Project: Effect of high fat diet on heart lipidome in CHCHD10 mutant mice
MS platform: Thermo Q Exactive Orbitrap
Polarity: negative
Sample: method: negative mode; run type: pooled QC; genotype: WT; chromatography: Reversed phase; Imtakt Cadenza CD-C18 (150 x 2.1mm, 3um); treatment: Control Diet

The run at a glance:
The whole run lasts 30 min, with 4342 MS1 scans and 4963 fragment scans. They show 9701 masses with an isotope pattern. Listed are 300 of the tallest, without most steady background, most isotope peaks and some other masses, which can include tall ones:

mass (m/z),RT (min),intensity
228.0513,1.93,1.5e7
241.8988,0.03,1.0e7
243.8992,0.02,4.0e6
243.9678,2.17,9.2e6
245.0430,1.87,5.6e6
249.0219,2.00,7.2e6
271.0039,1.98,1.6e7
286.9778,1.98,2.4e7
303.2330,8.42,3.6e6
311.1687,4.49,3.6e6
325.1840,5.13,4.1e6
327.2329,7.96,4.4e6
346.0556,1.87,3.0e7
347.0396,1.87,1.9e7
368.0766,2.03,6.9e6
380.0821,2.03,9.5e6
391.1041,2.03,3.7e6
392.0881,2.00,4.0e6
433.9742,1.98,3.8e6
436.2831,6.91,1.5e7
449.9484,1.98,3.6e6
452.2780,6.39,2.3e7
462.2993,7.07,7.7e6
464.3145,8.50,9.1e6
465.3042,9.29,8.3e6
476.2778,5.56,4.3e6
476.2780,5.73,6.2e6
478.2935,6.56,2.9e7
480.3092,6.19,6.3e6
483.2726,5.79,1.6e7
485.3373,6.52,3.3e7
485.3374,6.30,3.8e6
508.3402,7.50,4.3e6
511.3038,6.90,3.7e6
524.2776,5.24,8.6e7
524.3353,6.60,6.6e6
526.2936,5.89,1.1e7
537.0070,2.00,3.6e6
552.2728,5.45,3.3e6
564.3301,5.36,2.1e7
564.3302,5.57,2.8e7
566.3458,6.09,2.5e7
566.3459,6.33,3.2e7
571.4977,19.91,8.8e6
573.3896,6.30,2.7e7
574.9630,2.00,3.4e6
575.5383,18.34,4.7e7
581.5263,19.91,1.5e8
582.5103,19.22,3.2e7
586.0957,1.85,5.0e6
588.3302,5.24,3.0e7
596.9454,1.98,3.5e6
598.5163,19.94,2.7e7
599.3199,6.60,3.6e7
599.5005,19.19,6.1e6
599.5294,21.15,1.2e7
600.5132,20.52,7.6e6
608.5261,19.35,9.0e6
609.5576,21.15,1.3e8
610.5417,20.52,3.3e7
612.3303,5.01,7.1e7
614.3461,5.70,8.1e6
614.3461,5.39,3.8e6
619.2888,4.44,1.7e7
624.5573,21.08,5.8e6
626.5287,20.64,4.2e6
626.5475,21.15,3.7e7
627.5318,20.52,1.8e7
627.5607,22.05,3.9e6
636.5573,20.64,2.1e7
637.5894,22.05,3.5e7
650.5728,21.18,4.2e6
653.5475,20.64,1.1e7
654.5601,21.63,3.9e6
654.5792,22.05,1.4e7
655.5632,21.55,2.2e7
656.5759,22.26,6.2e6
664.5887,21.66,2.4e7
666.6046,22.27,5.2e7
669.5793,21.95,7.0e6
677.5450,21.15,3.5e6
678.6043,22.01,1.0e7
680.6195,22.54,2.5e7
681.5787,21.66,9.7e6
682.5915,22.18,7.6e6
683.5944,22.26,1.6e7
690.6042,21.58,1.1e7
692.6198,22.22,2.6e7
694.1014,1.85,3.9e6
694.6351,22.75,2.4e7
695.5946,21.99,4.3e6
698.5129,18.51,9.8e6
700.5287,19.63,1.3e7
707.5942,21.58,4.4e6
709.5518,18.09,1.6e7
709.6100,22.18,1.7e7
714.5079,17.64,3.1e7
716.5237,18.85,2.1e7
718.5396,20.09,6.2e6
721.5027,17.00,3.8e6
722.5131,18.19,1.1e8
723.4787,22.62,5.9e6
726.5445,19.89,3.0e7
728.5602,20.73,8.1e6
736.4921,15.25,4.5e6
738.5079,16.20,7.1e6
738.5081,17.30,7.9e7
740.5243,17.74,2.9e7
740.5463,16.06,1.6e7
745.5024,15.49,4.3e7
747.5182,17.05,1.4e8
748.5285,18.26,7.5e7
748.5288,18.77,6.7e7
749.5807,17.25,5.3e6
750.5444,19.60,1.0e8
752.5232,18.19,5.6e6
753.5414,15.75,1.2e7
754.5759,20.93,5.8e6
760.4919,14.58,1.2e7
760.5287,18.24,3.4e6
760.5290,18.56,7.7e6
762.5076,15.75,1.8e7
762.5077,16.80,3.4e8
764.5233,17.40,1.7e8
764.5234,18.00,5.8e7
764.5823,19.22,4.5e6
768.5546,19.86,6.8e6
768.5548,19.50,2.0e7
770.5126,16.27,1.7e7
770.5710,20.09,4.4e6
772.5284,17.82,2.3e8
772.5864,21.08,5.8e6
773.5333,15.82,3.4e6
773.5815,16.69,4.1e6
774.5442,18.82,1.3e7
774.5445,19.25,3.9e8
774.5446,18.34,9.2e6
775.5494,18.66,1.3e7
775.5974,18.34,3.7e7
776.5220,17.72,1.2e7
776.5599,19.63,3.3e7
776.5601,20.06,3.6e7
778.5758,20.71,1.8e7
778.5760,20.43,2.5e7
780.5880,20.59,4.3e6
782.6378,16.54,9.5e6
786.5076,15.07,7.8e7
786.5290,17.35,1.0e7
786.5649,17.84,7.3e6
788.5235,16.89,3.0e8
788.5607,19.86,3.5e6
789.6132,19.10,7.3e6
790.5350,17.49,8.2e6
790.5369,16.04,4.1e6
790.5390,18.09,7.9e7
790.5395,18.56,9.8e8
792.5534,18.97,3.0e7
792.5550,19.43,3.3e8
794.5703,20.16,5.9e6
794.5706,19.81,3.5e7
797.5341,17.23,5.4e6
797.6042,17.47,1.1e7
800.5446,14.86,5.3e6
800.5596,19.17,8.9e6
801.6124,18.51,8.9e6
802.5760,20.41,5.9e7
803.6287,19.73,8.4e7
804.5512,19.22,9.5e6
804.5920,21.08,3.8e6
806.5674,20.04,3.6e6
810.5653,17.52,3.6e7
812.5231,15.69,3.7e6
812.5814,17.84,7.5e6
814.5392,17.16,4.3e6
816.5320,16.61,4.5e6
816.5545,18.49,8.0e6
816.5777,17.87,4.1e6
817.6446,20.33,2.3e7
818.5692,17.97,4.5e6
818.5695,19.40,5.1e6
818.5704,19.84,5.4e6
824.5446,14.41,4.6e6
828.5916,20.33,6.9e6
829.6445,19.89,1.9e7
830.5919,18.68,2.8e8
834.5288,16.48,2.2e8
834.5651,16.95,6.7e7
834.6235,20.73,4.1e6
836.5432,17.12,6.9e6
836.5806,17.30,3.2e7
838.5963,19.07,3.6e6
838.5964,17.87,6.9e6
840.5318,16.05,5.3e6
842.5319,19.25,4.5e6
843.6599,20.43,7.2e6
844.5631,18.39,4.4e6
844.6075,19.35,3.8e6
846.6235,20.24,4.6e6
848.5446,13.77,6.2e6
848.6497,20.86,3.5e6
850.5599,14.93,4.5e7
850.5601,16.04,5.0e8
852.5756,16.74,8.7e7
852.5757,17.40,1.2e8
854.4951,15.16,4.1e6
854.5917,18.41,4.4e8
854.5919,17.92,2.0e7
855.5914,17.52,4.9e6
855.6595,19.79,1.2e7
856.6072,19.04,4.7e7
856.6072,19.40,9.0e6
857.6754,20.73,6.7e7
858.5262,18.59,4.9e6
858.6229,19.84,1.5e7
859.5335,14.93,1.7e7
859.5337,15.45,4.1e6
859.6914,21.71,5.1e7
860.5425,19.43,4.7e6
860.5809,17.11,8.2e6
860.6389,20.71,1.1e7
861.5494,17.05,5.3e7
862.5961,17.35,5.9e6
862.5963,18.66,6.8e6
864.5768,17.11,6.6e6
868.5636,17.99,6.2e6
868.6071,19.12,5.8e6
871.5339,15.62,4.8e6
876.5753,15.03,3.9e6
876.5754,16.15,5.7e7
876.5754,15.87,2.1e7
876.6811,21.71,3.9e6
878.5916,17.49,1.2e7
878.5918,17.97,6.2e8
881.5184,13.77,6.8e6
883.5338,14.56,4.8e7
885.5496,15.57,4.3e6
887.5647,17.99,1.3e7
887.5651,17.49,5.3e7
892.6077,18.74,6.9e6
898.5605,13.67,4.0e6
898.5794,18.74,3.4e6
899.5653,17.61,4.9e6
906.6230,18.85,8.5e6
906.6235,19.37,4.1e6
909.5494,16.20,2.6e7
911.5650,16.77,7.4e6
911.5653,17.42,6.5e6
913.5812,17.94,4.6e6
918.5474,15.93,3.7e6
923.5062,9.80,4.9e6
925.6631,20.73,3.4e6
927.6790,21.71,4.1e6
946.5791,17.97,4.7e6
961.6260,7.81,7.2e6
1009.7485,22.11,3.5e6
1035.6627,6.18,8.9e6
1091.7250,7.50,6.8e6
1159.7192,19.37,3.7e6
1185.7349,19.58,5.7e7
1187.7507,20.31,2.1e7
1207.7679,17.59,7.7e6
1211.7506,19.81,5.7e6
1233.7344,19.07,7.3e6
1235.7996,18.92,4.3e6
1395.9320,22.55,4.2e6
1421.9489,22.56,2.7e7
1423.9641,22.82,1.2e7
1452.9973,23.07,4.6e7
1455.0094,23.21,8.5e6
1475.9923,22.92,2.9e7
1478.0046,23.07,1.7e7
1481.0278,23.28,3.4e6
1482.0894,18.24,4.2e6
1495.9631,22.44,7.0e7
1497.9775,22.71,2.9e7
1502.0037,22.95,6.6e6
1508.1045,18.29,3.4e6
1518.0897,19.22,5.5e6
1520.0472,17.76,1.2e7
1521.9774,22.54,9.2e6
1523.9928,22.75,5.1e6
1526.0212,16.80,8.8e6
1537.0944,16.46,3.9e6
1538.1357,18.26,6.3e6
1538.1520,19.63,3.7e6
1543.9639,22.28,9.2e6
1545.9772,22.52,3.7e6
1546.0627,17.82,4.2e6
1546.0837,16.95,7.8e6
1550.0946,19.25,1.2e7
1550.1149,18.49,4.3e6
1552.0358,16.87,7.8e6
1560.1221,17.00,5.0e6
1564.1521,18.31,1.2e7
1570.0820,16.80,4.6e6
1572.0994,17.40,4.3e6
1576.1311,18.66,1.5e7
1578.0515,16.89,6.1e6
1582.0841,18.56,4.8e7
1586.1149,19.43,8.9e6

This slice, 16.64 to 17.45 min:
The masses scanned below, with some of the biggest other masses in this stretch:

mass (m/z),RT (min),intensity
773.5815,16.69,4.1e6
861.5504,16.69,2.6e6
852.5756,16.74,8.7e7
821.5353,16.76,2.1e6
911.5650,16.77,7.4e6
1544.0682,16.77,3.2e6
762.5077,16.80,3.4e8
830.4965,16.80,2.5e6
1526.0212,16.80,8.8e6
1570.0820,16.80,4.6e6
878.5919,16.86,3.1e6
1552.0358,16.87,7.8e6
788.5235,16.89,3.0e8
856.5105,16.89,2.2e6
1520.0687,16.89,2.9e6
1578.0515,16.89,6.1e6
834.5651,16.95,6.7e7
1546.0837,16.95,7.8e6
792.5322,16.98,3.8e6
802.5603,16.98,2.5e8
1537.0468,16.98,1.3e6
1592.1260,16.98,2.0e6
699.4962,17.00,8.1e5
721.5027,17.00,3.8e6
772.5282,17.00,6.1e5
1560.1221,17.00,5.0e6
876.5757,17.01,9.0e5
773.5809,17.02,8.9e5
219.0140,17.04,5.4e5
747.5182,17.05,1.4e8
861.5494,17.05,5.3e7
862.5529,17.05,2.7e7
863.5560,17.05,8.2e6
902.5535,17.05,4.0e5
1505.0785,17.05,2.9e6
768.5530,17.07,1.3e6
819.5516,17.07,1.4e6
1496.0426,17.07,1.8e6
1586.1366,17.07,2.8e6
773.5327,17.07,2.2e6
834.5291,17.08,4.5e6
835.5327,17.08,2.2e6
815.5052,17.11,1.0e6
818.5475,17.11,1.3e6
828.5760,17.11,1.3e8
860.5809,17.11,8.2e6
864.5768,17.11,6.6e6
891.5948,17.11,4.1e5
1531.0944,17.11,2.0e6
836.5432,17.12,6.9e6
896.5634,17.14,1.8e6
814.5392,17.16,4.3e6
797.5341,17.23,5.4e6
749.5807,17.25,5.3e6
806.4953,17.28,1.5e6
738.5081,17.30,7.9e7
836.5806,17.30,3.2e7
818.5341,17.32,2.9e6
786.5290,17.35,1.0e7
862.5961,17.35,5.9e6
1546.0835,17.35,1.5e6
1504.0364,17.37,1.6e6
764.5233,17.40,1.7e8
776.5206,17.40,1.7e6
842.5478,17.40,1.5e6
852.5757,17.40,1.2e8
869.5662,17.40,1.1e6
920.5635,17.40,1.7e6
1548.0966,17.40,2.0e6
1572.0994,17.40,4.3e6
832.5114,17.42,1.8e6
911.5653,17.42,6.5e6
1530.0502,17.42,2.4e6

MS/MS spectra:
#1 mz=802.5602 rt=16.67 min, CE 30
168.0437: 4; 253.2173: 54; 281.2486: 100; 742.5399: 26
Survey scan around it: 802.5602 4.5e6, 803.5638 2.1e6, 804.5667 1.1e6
Lipid: PC 16:1_18:1 (C42H80NO8P, [M+HCOO]-).
Assigned peaks: m/z 742.5399 C41H77NO8P- (C2H4O2 lost); m/z 281.2486 C18H33O2-; m/z 253.2173 C16H29O2-; m/z 168.0437 C4H11NO4P-

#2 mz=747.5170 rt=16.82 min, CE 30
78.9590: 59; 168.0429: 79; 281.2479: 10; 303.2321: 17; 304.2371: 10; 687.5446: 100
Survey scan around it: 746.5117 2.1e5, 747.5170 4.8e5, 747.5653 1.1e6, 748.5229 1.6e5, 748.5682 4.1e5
The ion is C40H76O10P-. This scan alone may not settle the call. Estimated probability 0.94. The spectrum may be mixed.
Assigned peaks: m/z 303.2321 C20H31O2-; m/z 281.2479 C18H33O2-; m/z 168.0429 C8H8O4-•; m/z 78.9590 O3P-

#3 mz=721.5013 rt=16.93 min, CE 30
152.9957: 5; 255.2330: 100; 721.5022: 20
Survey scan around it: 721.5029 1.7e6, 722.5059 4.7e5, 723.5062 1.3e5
Fragments are those of a phosphatidylglycerol (or its isomer BMP). Mass fits PG 16:0_16:0, C38H75O10P, as [M-H]-.
Assigned peaks: m/z 721.5022 C38H74O10P- (precursor); m/z 255.2330 C16H31O2-; m/z 152.9957 C3H6O5P-

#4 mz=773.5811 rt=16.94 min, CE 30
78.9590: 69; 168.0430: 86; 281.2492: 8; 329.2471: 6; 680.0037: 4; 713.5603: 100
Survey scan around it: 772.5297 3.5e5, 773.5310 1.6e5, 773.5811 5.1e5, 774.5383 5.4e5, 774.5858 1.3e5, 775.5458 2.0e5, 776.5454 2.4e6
Lipid: SM 36:2;O2 (C41H81N2O6P, [M+HCOO]-).
Assigned peaks: m/z 713.5603 C40H78N2O6P- (C2H4O2 lost); m/z 281.2492 C18H33O2-; m/z 168.0430 C4H11NO4P-; m/z 78.9590 O3P-

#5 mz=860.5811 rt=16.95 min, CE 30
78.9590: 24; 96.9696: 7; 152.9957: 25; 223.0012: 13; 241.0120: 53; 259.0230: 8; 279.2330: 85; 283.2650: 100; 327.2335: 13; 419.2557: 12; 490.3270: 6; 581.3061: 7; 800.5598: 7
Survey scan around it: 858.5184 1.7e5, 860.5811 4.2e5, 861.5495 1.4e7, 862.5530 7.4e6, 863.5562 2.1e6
The ion is C49H83NO9P-. This ion alone may not settle the call. Estimated probability 0.91.
Assigned peaks: m/z 800.5598 C47H79NO7P- (C2H4O2 lost); m/z 419.2557 C21H40O6P-; m/z 327.2335 C22H31O2-; m/z 283.2650 C18H35O2-; m/z 279.2330 C18H31O2-; m/z 259.0230 C6H12O9P-; m/z 241.0120 C6H10O8P-; m/z 223.0012 C6H8O7P-; m/z 152.9957 C3H6O5P-; m/z 96.9696 H2O4P-; m/z 78.9590 O3P-

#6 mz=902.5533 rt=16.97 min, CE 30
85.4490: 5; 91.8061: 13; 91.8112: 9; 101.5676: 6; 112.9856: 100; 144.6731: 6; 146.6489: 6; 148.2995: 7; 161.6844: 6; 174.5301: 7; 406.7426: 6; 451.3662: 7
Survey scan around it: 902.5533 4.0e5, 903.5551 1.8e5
Best ion formula, uncertain: C48H82NNaO11P-. This ion alone may not settle the call. Estimated probability 0.55.
Assigned peaks: m/z 112.9856 C2H2NaO4-

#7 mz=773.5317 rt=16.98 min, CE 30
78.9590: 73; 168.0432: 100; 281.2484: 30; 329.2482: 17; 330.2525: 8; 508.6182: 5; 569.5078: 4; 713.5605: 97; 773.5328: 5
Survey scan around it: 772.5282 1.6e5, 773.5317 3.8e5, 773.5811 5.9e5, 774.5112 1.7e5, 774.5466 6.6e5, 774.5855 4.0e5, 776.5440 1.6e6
Likely formula C42H79O10P ([M-H]-, ion C42H78O10P-). This scan alone may not settle the call. Estimated probability 0.88. The spectrum may be mixed.
Assigned peaks: m/z 773.5328 C42H78O10P- (precursor); m/z 569.5078 C35H70O3P-; m/z 329.2482 C22H33O2-; m/z 281.2484 C18H33O2-; m/z 168.0432 C8H8O4-•; m/z 78.9590 O3P-

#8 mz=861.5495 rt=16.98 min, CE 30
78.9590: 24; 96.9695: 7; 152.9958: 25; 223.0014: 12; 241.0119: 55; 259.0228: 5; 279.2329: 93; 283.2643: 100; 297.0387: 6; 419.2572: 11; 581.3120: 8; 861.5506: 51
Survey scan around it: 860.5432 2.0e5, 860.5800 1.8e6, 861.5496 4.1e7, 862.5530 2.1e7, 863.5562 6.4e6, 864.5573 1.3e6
The fragments point to phosphatidylinositol: PI 18:0_18:2, C45H83O13P, [M-H]-. Double-bond positions are not determined.
Assigned peaks: m/z 861.5506 C45H82O13P- (precursor); m/z 419.2572 C21H40O6P-; m/z 297.0387 C9H14O9P-; m/z 283.2643 C18H35O2-; m/z 279.2329 C18H31O2-; m/z 259.0228 C6H12O9P-; m/z 241.0119 C6H10O8P-; m/z 223.0014 C6H8O7P-; m/z 152.9958 C3H6O5P-; m/z 96.9695 H2O4P-; m/z 78.9590 O3P-

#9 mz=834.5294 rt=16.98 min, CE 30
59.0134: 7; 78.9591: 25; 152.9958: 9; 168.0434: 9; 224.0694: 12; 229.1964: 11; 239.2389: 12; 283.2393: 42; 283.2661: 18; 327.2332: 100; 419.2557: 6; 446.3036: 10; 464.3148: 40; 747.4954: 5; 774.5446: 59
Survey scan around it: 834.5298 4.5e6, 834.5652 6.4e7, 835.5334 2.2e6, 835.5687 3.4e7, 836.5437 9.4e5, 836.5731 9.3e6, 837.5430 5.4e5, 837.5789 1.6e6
The ion is C46H77NO10P-. Estimated probability 0.95.
Assigned peaks: m/z 747.4954 C43H72O8P- (C3H5NO2 lost); m/z 464.3148 C23H47NO6P-; m/z 446.3036 C23H45NO5P-; m/z 419.2557 C21H40O6P-; m/z 327.2332 C22H31O2-; m/z 239.2389 C16H31O-; m/z 229.1964 C17H25-; m/z 224.0694 C7H15NO5P-; m/z 168.0434 C4H11NO4P-; m/z 152.9958 C3H6O5P-; m/z 78.9591 O3P-; m/z 59.0134 C2H3O2-

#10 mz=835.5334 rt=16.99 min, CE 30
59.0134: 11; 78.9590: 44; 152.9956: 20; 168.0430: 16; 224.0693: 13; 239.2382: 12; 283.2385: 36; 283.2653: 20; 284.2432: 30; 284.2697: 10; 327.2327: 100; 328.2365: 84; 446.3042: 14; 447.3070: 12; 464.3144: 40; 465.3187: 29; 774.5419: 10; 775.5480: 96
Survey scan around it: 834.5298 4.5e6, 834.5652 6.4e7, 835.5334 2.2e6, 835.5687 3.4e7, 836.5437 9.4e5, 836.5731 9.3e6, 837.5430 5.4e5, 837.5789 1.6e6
The ion is C46H77NO10P-. What was isolated is the M+1 isotope of that ion. The spectrum may be mixed.

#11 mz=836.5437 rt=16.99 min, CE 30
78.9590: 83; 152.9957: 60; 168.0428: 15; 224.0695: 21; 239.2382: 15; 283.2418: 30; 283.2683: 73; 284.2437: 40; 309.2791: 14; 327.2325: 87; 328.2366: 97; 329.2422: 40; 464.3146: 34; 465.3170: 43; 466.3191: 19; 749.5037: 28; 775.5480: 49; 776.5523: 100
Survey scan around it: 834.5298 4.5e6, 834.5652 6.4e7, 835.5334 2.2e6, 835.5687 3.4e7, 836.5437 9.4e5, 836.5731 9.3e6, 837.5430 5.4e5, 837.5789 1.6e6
The ion is C46H79NO10P-. The spectrum may be mixed.

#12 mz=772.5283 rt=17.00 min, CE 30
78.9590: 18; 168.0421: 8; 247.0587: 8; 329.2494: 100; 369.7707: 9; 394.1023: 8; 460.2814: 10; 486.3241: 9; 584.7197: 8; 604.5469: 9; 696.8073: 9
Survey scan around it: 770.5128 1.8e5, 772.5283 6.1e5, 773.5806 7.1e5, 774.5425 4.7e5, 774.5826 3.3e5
Likely formula C45H76NO7P ([M-H]-, ion C45H75NO7P-). Estimated probability 0.95.
Assigned peaks: m/z 604.5469 C42H70NO- (C3H5O6P lost); m/z 329.2494 C22H33O2-; m/z 168.0421 C4H11NO4P-; m/z 78.9590 O3P-

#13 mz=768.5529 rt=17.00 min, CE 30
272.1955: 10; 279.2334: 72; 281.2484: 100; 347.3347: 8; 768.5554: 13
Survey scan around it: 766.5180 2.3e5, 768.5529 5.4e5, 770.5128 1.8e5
Likely the lipid PE 38:3 (C43H80NO8P, [M-H]-). Estimated probability 0.81.
Assigned peaks: m/z 768.5554 C43H79NO8P- (precursor); m/z 281.2484 C18H33O2-; m/z 279.2334 C18H31O2-

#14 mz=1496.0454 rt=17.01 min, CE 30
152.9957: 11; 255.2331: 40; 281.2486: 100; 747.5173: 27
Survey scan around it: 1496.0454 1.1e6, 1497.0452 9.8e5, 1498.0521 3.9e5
Comes out with scan 2, and together they fit one molecule, C40H77O10P, as [M-H]- there and [2M-H]- here. That would make the ion C80H153O20P2-.
Assigned peaks: m/z 281.2486 C18H33O2-; m/z 255.2331 C16H31O2-; m/z 152.9957 C3H6O5P-

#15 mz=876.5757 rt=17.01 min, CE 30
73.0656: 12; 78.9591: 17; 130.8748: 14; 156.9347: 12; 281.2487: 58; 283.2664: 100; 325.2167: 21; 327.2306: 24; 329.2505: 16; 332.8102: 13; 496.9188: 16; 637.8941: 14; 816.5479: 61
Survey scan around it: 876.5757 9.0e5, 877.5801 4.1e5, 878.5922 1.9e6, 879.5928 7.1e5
Best ion formula, uncertain: C49H83NO10P-.

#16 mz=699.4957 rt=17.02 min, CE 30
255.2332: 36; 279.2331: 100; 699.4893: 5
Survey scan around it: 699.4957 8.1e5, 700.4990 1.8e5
Likely formula C39H73O8P ([M-H]-, ion C39H72O8P-). Estimated probability 0.98.
Assigned peaks: m/z 699.4893 C39H72O8P- (precursor); m/z 279.2331 C18H31O2-; m/z 255.2332 C16H31O2-

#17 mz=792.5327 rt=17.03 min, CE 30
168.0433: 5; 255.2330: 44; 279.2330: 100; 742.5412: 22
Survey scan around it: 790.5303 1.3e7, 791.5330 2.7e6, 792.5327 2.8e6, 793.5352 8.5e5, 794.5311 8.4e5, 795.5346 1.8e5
This mass peaks at the same time as that of scan 1, and the two masses fit one molecule, C42H80NO8P, as [M+HCOO]- there and [M+Cl]- here. A weak lead: PC 34:2, C42H80NO8P, [M+Cl]-. Estimated probability 0.52.
Assigned peaks: m/z 279.2330 C18H31O2-; m/z 255.2330 C16H31O2-

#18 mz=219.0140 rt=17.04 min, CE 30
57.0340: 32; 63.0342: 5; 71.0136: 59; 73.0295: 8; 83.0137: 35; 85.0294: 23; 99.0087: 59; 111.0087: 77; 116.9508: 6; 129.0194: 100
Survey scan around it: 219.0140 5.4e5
The ion is C7H7O8-. Estimated probability 0.99.
Assigned peaks: m/z 129.0194 C5H5O4- (C2H2O4 lost); m/z 111.0087 C5H3O3- (C2H4O5 lost); m/z 99.0087 C4H3O3- (C3H4O5 lost); m/z 85.0294 C4H5O2- (C3H2O6 lost); m/z 83.0137 C4H3O2- (C3H4O6 lost); m/z 73.0295 C3H5O2- (C4H2O6 lost); m/z 71.0136 C3H3O2- (C4H4O6 lost); m/z 57.0340 C3H5O- (C4H2O7 lost)

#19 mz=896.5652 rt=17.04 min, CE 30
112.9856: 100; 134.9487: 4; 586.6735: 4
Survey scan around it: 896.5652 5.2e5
The ion is C48H83NO12P-. This ion alone may not settle the call. Much of the strong signal is not assigned to this ion.

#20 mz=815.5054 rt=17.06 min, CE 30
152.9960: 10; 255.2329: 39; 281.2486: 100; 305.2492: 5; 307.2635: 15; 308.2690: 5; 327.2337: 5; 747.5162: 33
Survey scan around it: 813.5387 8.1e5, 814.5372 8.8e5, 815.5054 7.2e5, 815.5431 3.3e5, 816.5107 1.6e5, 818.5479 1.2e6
This mass peaks at the same time as that of scan 2, and together they fit one molecule, C40H77O10P, as [M-H]- there and [M-H+HCOONa]- here. The ion is then C41H77NaO12P-.
Assigned peaks: m/z 327.2337 C22H31O2-; m/z 307.2635 C20H35O2-; m/z 305.2492 C20H33O2-; m/z 281.2486 C18H33O2-; m/z 255.2329 C16H31O2-

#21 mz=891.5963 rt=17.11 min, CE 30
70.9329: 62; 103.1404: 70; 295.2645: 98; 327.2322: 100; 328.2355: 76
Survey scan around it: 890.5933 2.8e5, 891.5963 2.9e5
A weak lead: PI 38:1, C47H89O13P, [M-H]-.

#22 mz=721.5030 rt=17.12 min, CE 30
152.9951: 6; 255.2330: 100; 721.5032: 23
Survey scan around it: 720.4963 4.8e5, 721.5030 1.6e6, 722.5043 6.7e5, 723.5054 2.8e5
phosphatidylglycerol (or its isomer BMP); PG 16:0_16:0; C38H75O10P; [M-H]-.
Assigned peaks: m/z 721.5032 C38H74O10P- (precursor); m/z 255.2330 C16H31O2-; m/z 152.9951 C3H6O5P-

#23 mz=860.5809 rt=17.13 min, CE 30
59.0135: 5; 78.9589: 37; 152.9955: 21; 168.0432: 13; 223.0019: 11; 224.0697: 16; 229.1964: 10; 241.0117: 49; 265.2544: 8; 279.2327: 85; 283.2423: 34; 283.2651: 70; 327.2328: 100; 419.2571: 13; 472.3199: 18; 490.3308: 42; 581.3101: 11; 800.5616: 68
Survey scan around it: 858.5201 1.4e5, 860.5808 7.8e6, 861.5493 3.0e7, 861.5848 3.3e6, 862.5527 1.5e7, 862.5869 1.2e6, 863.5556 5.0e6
Best ion formula, uncertain: C49H83NO9P-. This ion alone may not settle the call. Estimated probability 0.84.
Assigned peaks: m/z 800.5616 C47H79NO7P- (C2H4O2 lost); m/z 490.3308 C25H49NO6P-; m/z 472.3199 C25H47NO5P-; m/z 419.2571 C21H40O6P-; m/z 327.2328 C22H31O2-; m/z 283.2651 C18H35O2-; m/z 283.2423 C21H31-; m/z 279.2327 C18H31O2-; m/z 265.2544 C18H33O-; m/z 241.0117 C6H10O8P-; m/z 229.1964 C17H25-; m/z 224.0697 C7H15NO5P-; m/z 223.0019 C6H8O7P-; m/z 168.0432 C4H11NO4P-; m/z 152.9955 C3H6O5P-; m/z 78.9589 O3P-; m/z 59.0135 C2H3O2-

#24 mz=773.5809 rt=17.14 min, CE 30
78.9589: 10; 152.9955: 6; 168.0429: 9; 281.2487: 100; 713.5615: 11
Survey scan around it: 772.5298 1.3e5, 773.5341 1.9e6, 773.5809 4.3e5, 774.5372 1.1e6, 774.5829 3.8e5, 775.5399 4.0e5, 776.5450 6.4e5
Likely formula C41H81N2O6P ([M+HCOO]-, ion C42H82N2O8P-). Estimated probability 0.96. Likely class: Sphingolipids.
Assigned peaks: m/z 713.5615 C40H78N2O6P- (C2H4O2 lost); m/z 281.2487 C18H33O2-; m/z 168.0429 C4H11NO4P-; m/z 152.9955 C3H6O5P-; m/z 78.9589 O3P-

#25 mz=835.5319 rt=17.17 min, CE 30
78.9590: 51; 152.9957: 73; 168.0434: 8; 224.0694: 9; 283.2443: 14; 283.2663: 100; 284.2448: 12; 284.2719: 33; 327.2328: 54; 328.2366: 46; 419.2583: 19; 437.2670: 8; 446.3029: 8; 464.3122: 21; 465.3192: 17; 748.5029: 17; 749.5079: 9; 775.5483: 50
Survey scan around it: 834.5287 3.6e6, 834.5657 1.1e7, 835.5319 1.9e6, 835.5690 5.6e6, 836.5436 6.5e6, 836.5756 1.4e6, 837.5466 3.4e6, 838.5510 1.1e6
The ion is C46H77NO10P-. What was isolated is the M+1 isotope of that ion. The spectrum may be mixed.

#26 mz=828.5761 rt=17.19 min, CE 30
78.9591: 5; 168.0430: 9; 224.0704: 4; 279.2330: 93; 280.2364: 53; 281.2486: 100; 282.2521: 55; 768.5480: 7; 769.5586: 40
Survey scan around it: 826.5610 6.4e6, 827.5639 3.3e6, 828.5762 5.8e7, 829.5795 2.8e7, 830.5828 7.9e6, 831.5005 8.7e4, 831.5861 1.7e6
Likely formula C44H82NO8P ([M+HCOO]-, ion C45H83NO10P-). Estimated probability 0.96. Likely class: Glycerophospholipids.
Assigned peaks: m/z 281.2486 C18H33O2-; m/z 279.2330 C18H31O2-; m/z 168.0430 C4H11NO4P-; m/z 78.9591 O3P-

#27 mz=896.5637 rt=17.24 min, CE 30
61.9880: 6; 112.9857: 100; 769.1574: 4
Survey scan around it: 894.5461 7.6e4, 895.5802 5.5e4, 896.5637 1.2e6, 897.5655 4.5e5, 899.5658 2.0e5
Elutes with scan 26, and the two masses fit one molecule, C44H82NO8P, as [M+HCOO]- there and [M+HCOO+HCOONa]- here. The ion is then C46H84NNaO12P-.
Assigned peaks: m/z 112.9857 C2H2NaO4-

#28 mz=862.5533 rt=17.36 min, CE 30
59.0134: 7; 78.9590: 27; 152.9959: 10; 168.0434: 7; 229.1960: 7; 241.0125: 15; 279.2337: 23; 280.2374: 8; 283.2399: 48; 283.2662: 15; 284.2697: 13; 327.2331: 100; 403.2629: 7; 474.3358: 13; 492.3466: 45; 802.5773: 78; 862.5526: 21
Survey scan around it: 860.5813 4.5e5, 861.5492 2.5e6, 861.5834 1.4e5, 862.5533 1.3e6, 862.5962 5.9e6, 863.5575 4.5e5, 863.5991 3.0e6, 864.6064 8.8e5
The ion is C45H82O13P-. Estimated probability 0.98. Likely class: Glycerophospholipids. What was isolated is the M+1 isotope of that ion. The spectrum may be mixed.

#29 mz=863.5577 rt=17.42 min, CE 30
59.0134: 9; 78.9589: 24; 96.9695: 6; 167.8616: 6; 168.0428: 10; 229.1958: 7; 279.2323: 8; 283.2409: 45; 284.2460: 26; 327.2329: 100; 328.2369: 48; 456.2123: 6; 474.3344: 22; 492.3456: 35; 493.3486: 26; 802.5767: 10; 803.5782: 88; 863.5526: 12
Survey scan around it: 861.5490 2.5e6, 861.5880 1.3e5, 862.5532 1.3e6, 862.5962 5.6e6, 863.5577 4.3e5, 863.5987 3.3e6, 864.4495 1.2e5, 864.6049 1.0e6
Best ion formula, uncertain: C45H82O13P-. What was isolated is the M+2 isotope of that ion. The spectrum may be mixed.

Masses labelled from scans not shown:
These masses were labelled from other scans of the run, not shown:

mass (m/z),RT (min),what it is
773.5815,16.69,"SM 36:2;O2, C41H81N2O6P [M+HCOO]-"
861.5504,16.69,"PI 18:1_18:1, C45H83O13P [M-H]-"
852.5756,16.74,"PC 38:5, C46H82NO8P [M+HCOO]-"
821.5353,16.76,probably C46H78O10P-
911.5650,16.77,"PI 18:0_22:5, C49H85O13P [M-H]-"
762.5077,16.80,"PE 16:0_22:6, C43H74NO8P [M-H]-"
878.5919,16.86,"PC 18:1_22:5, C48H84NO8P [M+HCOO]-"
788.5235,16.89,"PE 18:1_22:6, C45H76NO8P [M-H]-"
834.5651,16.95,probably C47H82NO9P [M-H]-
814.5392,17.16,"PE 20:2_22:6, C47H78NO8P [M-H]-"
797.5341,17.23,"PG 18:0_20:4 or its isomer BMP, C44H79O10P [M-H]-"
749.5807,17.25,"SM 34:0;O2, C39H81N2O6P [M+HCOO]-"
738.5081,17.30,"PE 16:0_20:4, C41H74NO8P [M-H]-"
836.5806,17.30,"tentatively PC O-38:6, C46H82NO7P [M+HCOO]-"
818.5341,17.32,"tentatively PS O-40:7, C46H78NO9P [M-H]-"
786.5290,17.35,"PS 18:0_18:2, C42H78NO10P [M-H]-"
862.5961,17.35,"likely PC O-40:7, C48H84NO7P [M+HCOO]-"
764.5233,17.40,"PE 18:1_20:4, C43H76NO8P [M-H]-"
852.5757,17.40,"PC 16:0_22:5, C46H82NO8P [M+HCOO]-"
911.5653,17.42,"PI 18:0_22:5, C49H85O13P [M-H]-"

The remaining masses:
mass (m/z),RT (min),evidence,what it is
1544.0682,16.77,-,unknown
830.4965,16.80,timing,probably [M-H+HCOONa]- of the molecule that gives 762.5077 (PE 16:0_22:6)
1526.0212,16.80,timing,probably [2M-H]- of the molecule that gives 762.5077 (PE 16:0_22:6)
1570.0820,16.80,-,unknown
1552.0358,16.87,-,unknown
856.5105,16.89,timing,probably [M-H+HCOONa]- of the molecule that gives 788.5235 (PE 18:1_22:6)
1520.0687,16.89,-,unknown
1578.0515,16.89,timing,probably [2M-H]- of the molecule that gives 788.5235 (PE 18:1_22:6)
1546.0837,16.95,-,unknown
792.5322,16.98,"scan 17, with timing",probably [M+Cl]- of the molecule that gives 802.5603 (PC 16:1_18:1)
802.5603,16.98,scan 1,"PC 16:1_18:1, C42H80NO8P [M+HCOO]-"
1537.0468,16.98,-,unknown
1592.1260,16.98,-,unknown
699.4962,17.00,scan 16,probably C39H73O8P [M-H]-
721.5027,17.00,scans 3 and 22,"PG 16:0_16:0 or its isomer BMP, C38H75O10P [M-H]-"
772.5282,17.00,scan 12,probably C45H76NO7P [M-H]-
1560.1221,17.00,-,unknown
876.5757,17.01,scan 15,tentatively C49H83NO10P-
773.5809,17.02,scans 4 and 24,"SM 36:2;O2, C41H81N2O6P [M+HCOO]-"
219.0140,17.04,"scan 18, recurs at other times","C7H7O8- (perhaps background, or a peak's tail)"
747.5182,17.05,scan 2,"probably C40H76O10P- (the spectrum may be mixed), which with 815.5052 and 1496.0426 fits [M-H]- of C40H77O10P"
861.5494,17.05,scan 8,"PI 18:0_18:2, C45H83O13P [M-H]-"
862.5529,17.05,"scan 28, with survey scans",probably an isotope peak of 861.5494
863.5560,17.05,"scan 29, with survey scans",probably an isotope peak of 861.5494
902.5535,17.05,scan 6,tentatively C48H82NNaO11P-
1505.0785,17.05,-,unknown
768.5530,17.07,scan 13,"likely PE 38:3, C43H80NO8P [M-H]-"
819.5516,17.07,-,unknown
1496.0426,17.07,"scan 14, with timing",probably [2M-H]- of the molecule that gives 747.5182 (C40H77O10P)
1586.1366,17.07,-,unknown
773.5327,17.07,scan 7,probably C42H79O10P [M-H]- (the spectrum may be mixed)
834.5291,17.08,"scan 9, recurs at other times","C46H77NO10P- (perhaps background, or a peak's tail)"
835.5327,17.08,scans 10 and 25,perhaps an isotope peak of C46H77NO10P-
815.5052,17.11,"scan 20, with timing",probably [M-H+HCOONa]- of the molecule that gives 747.5182 (C40H77O10P)
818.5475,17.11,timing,probably [M+Cl]- of the molecule that gives 828.5760 (C44H82NO8P)
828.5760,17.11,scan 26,probably C44H82NO8P [M+HCOO]-
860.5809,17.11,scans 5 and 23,probably C49H83NO9P-
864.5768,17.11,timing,probably [M-H+CH3COONa]- of the molecule that gives 828.5760 (C44H82NO8P)
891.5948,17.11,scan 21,"tentatively PI 38:1, C47H89O13P [M-H]-"
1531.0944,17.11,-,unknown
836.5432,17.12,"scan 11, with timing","probably C46H79NO10P- (the spectrum may be mixed), though it may just be [M-H+HCOONa]- of the molecule that gives 768.5530 (likely PE 38:3)"
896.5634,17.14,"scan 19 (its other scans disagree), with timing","probably C48H83NO12P- (the spectrum may be mixed), though it may just be [M+HCOO+HCOONa]- of the molecule that gives 828.5760 (C44H82NO8P)"
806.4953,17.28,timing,probably [M-H+HCOONa]- of the molecule that gives 738.5081 (PE 16:0_20:4)
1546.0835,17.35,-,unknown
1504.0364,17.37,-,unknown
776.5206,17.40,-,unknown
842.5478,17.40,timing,probably [M+Cl]- of the molecule that gives 852.5757 (PC 16:0_22:5)
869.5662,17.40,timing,probably [M+NO3]- of the molecule that gives 852.5757 (PC 16:0_22:5)
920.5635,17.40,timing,probably [M+HCOO+HCOONa]- of the molecule that gives 852.5757 (PC 16:0_22:5)
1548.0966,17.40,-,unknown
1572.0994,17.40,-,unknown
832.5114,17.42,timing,probably [M-H+HCOONa]- of the molecule that gives 764.5233 (PE 18:1_20:4)
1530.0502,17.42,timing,probably [2M-H]- of the molecule that gives 764.5233 (PE 18:1_20:4)

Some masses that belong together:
- At 16.80 min, 3 masses probably come from one molecule, PE 16:0_22:6 (C43H74NO8P): 762.5077 [M-H]-, 830.4965 [M-H+HCOONa]- and 1526.0212 [2M-H]-.
- At 16.89 min, 3 masses probably come from one molecule, PE 18:1_22:6 (C45H76NO8P): 788.5235 [M-H]-, 856.5105 [M-H+HCOONa]- and 1578.0515 [2M-H]-.
- At 16.98 min, 2 masses probably come from one molecule, PC 16:1_18:1 (C42H80NO8P): 802.5603 [M+HCOO]- and 792.5322 [M+Cl]-.
- At 17.05 min, 3 masses probably come from one molecule, C40H77O10P: 747.5182 [M-H]-, 815.5052 [M-H+HCOONa]- and 1496.0426 [2M-H]-.
- At 17.11 min, 3 masses probably come from one molecule, C44H82NO8P: 828.5760 [M+HCOO]-, 818.5475 [M+Cl]- and 864.5768 [M-H+CH3COONa]-.
- At 17.30 min, 2 masses probably come from one molecule, PE 16:0_20:4 (C41H74NO8P): 738.5081 [M-H]- and 806.4953 [M-H+HCOONa]-.
- At 17.40 min, 3 masses probably come from one molecule, PE 18:1_20:4 (C43H76NO8P): 764.5233 [M-H]-, 832.5114 [M-H+HCOONa]- and 1530.0502 [2M-H]-.
- At 17.40 min, 4 masses probably come from one molecule, PC 16:0_22:5 (C46H82NO8P): 852.5757 [M+HCOO]-, 842.5478 [M+Cl]-, 869.5662 [M+NO3]- and 920.5635 [M+HCOO+HCOONa]-.